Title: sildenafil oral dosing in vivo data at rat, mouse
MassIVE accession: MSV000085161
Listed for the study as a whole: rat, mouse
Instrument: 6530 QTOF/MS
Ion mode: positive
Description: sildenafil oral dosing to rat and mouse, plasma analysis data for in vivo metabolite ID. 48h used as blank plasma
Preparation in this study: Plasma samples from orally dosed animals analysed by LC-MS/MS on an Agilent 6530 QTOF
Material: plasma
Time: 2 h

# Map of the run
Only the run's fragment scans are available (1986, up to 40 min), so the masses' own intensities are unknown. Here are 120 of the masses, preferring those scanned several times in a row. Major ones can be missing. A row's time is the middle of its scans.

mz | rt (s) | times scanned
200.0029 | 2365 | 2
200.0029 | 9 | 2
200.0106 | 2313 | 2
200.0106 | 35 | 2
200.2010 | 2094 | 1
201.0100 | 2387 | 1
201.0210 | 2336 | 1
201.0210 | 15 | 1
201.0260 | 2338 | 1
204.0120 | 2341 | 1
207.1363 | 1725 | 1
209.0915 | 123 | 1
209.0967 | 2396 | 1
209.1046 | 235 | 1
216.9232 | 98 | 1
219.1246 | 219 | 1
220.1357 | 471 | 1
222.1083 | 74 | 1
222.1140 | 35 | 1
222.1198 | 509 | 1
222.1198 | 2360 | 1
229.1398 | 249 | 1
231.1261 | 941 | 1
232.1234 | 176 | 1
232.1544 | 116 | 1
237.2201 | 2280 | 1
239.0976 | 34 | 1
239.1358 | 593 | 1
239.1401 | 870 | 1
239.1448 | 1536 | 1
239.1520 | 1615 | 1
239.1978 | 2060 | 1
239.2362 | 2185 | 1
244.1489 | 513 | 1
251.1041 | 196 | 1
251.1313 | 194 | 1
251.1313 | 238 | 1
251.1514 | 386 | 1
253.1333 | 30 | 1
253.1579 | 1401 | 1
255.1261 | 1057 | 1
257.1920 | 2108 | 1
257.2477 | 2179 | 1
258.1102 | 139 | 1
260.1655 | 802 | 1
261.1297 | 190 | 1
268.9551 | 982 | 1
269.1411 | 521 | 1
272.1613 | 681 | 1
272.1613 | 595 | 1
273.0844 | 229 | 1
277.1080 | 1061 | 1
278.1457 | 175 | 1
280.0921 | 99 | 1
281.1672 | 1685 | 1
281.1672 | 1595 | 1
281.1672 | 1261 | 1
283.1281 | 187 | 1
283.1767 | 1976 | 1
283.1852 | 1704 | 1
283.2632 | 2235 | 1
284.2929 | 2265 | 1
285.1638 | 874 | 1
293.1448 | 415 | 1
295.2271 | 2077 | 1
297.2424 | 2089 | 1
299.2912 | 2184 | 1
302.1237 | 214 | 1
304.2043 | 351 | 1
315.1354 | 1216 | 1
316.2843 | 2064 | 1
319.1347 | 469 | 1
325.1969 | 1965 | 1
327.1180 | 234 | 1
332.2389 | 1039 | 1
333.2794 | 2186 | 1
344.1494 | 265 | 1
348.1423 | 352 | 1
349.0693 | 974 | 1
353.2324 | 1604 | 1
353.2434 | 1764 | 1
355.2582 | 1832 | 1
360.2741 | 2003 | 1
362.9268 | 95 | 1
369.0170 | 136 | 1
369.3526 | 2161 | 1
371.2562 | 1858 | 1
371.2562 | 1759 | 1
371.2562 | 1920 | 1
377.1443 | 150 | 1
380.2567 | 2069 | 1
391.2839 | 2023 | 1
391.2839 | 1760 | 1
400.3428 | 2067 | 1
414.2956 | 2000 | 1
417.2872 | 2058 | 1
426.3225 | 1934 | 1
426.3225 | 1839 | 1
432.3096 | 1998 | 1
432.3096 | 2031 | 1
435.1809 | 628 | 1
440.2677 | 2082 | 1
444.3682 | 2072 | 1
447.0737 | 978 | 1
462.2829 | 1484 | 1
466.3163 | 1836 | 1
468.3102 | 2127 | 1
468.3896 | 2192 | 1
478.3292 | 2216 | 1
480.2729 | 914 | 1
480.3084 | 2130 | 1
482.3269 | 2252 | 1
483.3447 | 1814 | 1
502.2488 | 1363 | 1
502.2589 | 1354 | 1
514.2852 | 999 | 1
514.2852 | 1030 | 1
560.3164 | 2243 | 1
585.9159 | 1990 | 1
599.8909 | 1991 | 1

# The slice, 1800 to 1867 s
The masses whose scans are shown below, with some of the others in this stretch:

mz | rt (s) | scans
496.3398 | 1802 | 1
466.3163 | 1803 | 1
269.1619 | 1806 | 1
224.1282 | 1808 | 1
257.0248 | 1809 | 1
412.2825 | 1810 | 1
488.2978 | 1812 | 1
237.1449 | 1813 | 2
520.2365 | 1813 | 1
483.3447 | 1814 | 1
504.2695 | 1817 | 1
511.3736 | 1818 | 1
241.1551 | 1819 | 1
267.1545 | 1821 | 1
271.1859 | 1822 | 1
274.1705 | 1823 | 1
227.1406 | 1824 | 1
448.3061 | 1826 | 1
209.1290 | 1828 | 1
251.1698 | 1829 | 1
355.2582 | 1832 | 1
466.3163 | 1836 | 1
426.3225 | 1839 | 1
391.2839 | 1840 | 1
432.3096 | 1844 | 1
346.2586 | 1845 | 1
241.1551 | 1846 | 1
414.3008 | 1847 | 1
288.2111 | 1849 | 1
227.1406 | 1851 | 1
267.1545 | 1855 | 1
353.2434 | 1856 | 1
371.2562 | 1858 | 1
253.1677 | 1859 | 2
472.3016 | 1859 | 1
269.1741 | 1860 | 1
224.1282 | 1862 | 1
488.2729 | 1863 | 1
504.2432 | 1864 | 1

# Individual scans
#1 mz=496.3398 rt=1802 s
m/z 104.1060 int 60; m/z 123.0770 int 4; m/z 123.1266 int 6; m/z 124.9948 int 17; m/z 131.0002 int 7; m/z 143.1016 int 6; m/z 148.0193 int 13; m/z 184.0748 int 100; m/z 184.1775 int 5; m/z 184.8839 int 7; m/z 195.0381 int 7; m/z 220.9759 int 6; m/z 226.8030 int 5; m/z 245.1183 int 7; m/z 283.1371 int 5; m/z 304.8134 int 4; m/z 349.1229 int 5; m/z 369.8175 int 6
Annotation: lysophosphatidylcholine; LPC 16:0; C24H50NO7P; [M+H]+.
Annotated peaks: 245.1183: C15H17O3+

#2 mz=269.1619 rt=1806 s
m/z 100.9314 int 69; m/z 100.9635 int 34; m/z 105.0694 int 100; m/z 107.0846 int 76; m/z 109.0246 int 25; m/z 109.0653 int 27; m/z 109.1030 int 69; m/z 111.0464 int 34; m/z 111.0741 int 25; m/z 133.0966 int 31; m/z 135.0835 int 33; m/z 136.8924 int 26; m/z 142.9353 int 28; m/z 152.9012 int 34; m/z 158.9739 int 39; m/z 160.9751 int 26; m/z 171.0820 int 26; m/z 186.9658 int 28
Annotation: By mass alone: 109.0653 C7H9O+. Formula: undetermined. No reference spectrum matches.

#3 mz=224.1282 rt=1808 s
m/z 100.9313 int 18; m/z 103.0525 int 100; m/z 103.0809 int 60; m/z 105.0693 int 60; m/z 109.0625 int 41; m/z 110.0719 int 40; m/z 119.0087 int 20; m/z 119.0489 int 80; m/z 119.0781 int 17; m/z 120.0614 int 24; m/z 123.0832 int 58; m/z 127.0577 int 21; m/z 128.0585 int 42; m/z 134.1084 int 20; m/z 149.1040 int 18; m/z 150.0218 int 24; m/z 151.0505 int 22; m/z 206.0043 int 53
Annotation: Ion formula probably C12H18NO3+. Some main peaks are unassigned, so the spectrum may be mixed.

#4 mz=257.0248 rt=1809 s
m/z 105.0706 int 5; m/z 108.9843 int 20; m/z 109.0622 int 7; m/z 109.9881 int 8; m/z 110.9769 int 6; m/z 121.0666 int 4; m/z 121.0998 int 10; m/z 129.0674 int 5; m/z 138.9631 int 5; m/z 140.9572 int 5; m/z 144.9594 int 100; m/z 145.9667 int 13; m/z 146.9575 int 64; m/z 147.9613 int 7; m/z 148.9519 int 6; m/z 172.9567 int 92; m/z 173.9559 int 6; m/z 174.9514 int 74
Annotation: Likely inorganic or metal-containing ion.

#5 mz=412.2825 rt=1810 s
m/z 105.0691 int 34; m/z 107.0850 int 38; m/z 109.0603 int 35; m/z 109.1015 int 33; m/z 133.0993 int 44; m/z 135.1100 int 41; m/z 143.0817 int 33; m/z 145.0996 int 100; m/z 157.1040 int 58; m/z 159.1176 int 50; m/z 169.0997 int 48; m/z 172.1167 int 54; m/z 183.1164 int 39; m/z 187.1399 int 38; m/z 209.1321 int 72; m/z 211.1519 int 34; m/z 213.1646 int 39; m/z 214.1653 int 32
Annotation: By mass alone: 143.0817 C6H11N2O2+, 109.1015 C8H13+. Formula: undetermined. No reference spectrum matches.

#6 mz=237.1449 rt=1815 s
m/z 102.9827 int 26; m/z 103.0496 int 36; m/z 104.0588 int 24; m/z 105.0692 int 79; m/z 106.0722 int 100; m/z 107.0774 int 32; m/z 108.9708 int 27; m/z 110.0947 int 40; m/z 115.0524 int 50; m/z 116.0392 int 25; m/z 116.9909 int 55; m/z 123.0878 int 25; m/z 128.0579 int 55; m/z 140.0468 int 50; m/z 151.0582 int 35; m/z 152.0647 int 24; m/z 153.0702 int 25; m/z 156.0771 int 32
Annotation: Formula: undetermined. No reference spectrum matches.

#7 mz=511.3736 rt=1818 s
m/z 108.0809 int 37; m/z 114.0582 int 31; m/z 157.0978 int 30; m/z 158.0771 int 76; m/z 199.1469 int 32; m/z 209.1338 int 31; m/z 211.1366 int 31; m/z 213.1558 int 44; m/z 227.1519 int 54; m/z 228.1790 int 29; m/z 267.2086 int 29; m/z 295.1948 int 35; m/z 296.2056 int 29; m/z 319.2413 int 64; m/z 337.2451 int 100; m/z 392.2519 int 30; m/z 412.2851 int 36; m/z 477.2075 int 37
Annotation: By mass alone: 108.0809 C7H10N+. Formula: undetermined. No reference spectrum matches.

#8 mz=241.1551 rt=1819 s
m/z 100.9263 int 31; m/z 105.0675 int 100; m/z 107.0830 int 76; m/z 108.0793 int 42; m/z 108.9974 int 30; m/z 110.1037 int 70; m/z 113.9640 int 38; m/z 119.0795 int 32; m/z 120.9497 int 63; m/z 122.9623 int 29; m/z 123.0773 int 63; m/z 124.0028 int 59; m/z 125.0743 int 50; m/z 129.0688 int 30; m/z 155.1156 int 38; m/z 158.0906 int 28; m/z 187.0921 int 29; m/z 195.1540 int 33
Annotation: Ion formula probably C12H21N2O3+. This scan alone may not settle the call. Some main peaks are unassigned, so the spectrum may be mixed.

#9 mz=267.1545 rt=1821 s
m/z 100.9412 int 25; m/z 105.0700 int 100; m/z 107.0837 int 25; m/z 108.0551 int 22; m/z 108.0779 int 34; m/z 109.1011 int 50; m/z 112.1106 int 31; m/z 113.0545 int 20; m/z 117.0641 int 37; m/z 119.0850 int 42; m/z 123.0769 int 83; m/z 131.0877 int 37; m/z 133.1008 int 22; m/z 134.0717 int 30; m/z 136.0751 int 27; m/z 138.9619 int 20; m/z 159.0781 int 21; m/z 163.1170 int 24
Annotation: By mass alone: 105.0700 C8H9+. Formula: undetermined. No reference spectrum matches.

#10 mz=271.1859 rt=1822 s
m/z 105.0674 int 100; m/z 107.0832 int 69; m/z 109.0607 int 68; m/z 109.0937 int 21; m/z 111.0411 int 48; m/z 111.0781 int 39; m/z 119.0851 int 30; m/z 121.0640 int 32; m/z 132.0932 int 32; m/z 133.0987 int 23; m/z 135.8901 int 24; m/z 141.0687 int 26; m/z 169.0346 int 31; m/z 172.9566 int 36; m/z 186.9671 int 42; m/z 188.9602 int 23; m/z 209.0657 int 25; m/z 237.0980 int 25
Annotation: Formula: undetermined. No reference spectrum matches.

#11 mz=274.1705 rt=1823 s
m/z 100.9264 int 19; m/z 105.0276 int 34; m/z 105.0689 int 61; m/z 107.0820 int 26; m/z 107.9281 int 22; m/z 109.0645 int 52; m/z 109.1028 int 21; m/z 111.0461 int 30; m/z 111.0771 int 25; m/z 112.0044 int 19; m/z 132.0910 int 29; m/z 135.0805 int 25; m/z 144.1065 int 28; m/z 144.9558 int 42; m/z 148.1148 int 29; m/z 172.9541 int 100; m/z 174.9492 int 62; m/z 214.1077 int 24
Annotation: Formula: undetermined. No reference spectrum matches.

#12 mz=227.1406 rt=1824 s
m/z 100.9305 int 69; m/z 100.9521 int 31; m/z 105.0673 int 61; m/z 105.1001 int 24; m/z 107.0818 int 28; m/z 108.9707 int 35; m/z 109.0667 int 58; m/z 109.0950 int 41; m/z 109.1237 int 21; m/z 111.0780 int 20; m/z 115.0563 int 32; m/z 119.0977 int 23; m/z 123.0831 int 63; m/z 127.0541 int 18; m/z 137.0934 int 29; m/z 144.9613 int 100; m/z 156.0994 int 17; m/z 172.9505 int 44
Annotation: By mass alone: 107.0818 C3H11N2O2+. Formula: undetermined. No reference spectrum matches.

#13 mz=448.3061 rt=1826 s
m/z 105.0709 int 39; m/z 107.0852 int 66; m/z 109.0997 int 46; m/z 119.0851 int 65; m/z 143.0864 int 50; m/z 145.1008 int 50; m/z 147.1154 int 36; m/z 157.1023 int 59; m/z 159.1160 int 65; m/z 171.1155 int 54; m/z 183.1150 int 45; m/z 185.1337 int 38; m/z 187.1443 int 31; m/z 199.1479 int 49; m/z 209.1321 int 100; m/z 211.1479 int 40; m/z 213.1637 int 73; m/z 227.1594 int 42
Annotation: Ion formula C26H42NO5+; adduct and structure open. This scan alone may not settle the call.
Annotated peaks: 105.0709: C8H9+ | 107.0852: C8H11+ | 119.0851: C9H11+ | 143.0864: C11H11+ | 145.1008: C11H13+ | 157.1023: C12H13+ | 185.1337: C14H17+ | 199.1479: C15H19+ | 209.1321: C16H17+ | 211.1479: C16H19+ | 213.1637: C16H21+

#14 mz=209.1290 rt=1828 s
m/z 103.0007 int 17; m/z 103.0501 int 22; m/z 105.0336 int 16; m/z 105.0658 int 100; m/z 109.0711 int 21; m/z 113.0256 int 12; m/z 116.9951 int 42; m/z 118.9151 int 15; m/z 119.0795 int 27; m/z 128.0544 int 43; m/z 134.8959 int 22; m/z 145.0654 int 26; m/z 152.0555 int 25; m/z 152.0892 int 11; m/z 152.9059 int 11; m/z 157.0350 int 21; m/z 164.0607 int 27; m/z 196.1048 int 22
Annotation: Possibly a dimer of the ion at 105.0658. By mass alone: 105.0658 C3H9N2O2+, 103.0501 C3H7N2O2+. Formula: undetermined. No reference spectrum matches.

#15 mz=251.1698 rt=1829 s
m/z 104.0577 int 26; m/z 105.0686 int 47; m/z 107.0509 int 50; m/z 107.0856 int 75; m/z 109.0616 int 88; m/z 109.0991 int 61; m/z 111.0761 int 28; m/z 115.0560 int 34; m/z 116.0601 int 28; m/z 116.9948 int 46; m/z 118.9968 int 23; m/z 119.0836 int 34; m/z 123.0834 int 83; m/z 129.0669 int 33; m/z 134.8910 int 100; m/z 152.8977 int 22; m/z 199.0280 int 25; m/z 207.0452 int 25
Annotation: Formula: undetermined. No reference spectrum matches.

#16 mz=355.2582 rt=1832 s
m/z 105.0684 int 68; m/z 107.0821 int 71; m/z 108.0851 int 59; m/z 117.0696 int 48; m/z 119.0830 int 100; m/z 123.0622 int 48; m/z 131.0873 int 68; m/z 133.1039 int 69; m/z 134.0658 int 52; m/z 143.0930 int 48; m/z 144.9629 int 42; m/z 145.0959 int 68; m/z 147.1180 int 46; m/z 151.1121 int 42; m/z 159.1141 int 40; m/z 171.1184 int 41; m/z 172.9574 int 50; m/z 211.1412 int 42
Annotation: By mass alone: 151.1121 C10H15O+, 143.0930 C5H11N4O+, 117.0696 C9H9+. Formula: undetermined. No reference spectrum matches.

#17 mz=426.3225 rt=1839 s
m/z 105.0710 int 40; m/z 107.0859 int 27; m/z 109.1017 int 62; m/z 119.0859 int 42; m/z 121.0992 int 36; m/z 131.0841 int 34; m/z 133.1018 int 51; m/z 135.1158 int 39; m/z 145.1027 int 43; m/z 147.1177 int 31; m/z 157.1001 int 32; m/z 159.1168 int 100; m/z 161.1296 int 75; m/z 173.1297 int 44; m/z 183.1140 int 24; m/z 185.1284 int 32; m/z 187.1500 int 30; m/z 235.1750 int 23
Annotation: Ion formula C24H44NO5+; adduct and structure open. Some main peaks are unassigned, so the spectrum may be mixed.

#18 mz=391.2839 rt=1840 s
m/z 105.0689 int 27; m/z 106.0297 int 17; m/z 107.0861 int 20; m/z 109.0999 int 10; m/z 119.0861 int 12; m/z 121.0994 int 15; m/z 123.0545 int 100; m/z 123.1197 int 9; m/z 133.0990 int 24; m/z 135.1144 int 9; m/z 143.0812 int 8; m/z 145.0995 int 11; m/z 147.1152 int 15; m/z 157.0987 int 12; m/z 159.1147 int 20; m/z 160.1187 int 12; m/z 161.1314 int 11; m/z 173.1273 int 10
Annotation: Ion C24H39O4+, likely [M+H]+ of C24H38O4; structure open. Some main peaks are unassigned, so the spectrum may be mixed.

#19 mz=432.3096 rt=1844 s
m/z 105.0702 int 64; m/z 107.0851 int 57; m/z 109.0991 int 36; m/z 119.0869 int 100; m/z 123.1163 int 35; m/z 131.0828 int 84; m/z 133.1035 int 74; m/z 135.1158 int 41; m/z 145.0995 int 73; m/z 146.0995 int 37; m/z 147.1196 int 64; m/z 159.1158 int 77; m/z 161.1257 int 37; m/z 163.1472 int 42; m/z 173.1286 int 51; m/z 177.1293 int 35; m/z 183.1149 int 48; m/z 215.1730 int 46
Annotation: Ion formula C26H42NO4+; adduct and structure open. This scan alone may not settle the call. Some main peaks are unassigned, so the spectrum may be mixed.

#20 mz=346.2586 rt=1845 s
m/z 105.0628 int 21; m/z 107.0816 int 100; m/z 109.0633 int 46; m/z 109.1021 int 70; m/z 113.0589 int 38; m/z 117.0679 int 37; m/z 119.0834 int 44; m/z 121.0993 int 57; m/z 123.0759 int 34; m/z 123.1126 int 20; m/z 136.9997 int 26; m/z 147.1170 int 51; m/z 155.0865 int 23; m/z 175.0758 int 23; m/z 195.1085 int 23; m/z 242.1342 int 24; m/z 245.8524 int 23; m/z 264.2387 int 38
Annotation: By mass alone: 107.0816 C3H11N2O2+. Formula: undetermined. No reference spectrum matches.

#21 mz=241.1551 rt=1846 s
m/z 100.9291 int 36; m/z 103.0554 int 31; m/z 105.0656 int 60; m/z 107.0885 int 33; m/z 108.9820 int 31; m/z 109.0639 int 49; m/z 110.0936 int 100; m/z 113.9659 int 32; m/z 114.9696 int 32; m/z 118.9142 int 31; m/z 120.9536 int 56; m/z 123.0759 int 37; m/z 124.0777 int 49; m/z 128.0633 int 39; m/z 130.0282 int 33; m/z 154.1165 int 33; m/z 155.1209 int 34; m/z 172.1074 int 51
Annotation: Ion formula C12H21N2O3+; adduct and structure open. This scan alone may not settle the call. Some main peaks are unassigned, so the spectrum may be mixed.

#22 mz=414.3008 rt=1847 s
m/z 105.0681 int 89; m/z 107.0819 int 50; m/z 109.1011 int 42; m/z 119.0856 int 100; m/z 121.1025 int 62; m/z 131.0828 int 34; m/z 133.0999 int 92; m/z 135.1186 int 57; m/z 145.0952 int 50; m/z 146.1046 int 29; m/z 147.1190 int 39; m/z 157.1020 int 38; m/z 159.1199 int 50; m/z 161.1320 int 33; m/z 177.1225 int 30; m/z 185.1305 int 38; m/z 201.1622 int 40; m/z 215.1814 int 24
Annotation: Ion formula C26H40NO3+; adduct and structure open. Some main peaks are unassigned, so the spectrum may be mixed.

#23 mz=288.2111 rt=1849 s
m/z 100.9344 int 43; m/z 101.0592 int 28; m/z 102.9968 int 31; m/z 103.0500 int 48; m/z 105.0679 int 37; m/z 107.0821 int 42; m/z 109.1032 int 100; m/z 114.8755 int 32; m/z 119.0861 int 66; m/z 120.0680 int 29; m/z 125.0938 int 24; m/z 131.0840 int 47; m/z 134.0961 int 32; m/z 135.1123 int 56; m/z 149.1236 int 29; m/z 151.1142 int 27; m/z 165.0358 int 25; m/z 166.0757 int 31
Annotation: Formula: undetermined. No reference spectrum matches.

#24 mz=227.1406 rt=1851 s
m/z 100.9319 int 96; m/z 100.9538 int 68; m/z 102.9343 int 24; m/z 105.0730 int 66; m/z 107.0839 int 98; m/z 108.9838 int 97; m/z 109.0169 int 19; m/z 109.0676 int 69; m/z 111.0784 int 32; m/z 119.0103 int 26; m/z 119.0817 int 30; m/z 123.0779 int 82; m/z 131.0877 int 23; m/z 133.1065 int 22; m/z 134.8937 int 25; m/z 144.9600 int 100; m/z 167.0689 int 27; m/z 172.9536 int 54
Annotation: By mass alone: 119.0817 C4H11N2O2+. Formula: undetermined. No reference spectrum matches.

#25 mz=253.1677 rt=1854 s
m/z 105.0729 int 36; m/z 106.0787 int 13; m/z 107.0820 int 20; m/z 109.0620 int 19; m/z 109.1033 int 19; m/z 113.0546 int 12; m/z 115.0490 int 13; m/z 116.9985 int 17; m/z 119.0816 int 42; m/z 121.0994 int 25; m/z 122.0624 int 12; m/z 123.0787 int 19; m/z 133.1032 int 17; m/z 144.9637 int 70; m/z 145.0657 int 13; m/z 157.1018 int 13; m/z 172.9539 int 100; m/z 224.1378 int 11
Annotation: By mass alone: 157.1018 C12H13+, 119.0816 C4H11N2O2+, 107.0820 C3H11N2O2+. Formula: undetermined. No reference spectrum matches.

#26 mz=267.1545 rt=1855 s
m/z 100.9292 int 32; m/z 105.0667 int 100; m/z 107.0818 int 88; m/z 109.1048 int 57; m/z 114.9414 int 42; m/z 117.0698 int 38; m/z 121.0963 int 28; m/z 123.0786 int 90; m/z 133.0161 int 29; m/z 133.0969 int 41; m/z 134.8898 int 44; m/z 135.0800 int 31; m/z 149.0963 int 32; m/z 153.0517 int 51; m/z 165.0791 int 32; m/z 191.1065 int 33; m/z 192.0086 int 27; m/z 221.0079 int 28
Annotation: Precursor loses C6H10O4 to 121.0963. By mass alone: 149.0963 C10H13O+, 133.0969 C5H13N2O2+, 107.0818 C3H11N2O2+. Formula: undetermined. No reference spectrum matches.

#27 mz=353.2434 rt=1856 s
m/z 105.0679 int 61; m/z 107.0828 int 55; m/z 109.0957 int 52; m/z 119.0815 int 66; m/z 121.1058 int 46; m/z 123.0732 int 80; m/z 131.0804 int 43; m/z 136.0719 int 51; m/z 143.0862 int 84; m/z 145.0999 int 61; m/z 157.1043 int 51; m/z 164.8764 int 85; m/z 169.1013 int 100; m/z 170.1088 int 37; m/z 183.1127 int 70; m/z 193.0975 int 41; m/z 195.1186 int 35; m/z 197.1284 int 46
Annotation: By mass alone: 119.0815 C4H11N2O2+. Formula: undetermined. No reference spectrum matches.

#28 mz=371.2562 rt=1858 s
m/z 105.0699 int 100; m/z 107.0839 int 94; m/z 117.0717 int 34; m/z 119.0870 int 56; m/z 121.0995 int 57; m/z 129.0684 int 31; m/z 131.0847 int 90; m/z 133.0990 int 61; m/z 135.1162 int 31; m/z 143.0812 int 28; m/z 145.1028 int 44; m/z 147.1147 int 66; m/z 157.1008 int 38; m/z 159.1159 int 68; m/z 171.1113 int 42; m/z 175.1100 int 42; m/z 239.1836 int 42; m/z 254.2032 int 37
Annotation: By mass alone: 143.0812 C6H11N2O2+, 105.0699 C8H9+. Formula: undetermined. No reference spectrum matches.

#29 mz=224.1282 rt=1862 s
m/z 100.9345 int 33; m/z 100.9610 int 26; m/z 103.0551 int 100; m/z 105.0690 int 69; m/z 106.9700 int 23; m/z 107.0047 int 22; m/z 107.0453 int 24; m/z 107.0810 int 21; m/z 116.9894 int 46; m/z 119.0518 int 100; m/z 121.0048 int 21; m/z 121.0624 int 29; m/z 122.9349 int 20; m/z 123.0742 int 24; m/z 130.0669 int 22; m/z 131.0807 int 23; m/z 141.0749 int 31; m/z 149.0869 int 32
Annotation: Ion formula probably C12H18NO3+. Some main peaks are unassigned, so the spectrum may be mixed.

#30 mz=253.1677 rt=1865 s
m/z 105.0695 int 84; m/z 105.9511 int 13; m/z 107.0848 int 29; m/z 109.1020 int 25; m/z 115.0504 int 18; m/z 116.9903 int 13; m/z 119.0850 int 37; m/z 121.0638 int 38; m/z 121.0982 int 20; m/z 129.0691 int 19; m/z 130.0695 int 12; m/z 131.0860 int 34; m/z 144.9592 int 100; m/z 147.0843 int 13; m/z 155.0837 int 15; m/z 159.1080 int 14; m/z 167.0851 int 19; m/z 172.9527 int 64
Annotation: By mass alone: 131.0860 C10H11+, 115.0504 C4H7N2O2+. Formula: undetermined. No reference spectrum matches.

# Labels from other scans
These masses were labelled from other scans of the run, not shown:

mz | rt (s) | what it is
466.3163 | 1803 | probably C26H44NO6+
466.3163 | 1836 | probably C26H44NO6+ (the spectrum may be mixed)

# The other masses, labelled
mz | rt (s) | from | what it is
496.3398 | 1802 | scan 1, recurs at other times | LPC 16:0, C24H50NO7P [M+H]+ (perhaps background, or a peak's tail)
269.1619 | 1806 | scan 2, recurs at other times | unknown (perhaps background, or a peak's tail)
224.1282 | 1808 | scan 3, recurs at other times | tentatively C12H18NO3+ (the spectrum may be mixed) (perhaps background, or a peak's tail)
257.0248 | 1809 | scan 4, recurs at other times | probably an inorganic or metal-containing ion (perhaps background, or a peak's tail)
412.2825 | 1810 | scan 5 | unknown
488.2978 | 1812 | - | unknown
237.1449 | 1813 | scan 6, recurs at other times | unknown (perhaps background, or a peak's tail)
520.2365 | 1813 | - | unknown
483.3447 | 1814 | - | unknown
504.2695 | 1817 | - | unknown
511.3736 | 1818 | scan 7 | unknown
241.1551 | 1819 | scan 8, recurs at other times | tentatively C12H21N2O3+ (the spectrum may be mixed) (perhaps background, or a peak's tail)
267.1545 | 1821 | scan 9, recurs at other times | unknown (perhaps background, or a peak's tail)
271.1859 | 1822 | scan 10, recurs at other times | unknown (perhaps background, or a peak's tail)
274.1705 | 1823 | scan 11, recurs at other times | unknown (perhaps background, or a peak's tail)
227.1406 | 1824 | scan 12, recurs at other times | unknown (perhaps background, or a peak's tail)
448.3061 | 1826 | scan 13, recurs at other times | probably C26H42NO5+ (perhaps background, or a peak's tail)
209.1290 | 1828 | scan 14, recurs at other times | unknown (perhaps background, or a peak's tail)
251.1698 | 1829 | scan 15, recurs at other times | unknown (perhaps background, or a peak's tail)
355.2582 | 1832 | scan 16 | unknown
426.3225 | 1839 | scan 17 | probably C24H44NO5+ (the spectrum may be mixed)
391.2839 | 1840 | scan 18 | probably C24H38O4 [M+H]+ (the spectrum may be mixed)
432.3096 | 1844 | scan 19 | probably C26H42NO4+ (the spectrum may be mixed)
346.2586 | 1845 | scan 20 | unknown
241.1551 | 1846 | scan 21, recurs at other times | probably C12H21N2O3+ (the spectrum may be mixed) (perhaps background, or a peak's tail)
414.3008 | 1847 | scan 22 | probably C26H40NO3+ (the spectrum may be mixed)
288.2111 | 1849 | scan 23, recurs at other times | unknown (perhaps background, or a peak's tail)
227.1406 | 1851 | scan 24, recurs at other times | unknown (perhaps background, or a peak's tail)
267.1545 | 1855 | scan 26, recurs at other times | unknown (perhaps background, or a peak's tail)
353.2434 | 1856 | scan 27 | unknown
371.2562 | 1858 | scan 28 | unknown
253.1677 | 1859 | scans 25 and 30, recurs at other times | unknown (perhaps background, or a peak's tail)
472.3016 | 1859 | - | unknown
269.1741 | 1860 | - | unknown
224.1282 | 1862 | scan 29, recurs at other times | tentatively C12H18NO3+ (the spectrum may be mixed) (perhaps background, or a peak's tail)
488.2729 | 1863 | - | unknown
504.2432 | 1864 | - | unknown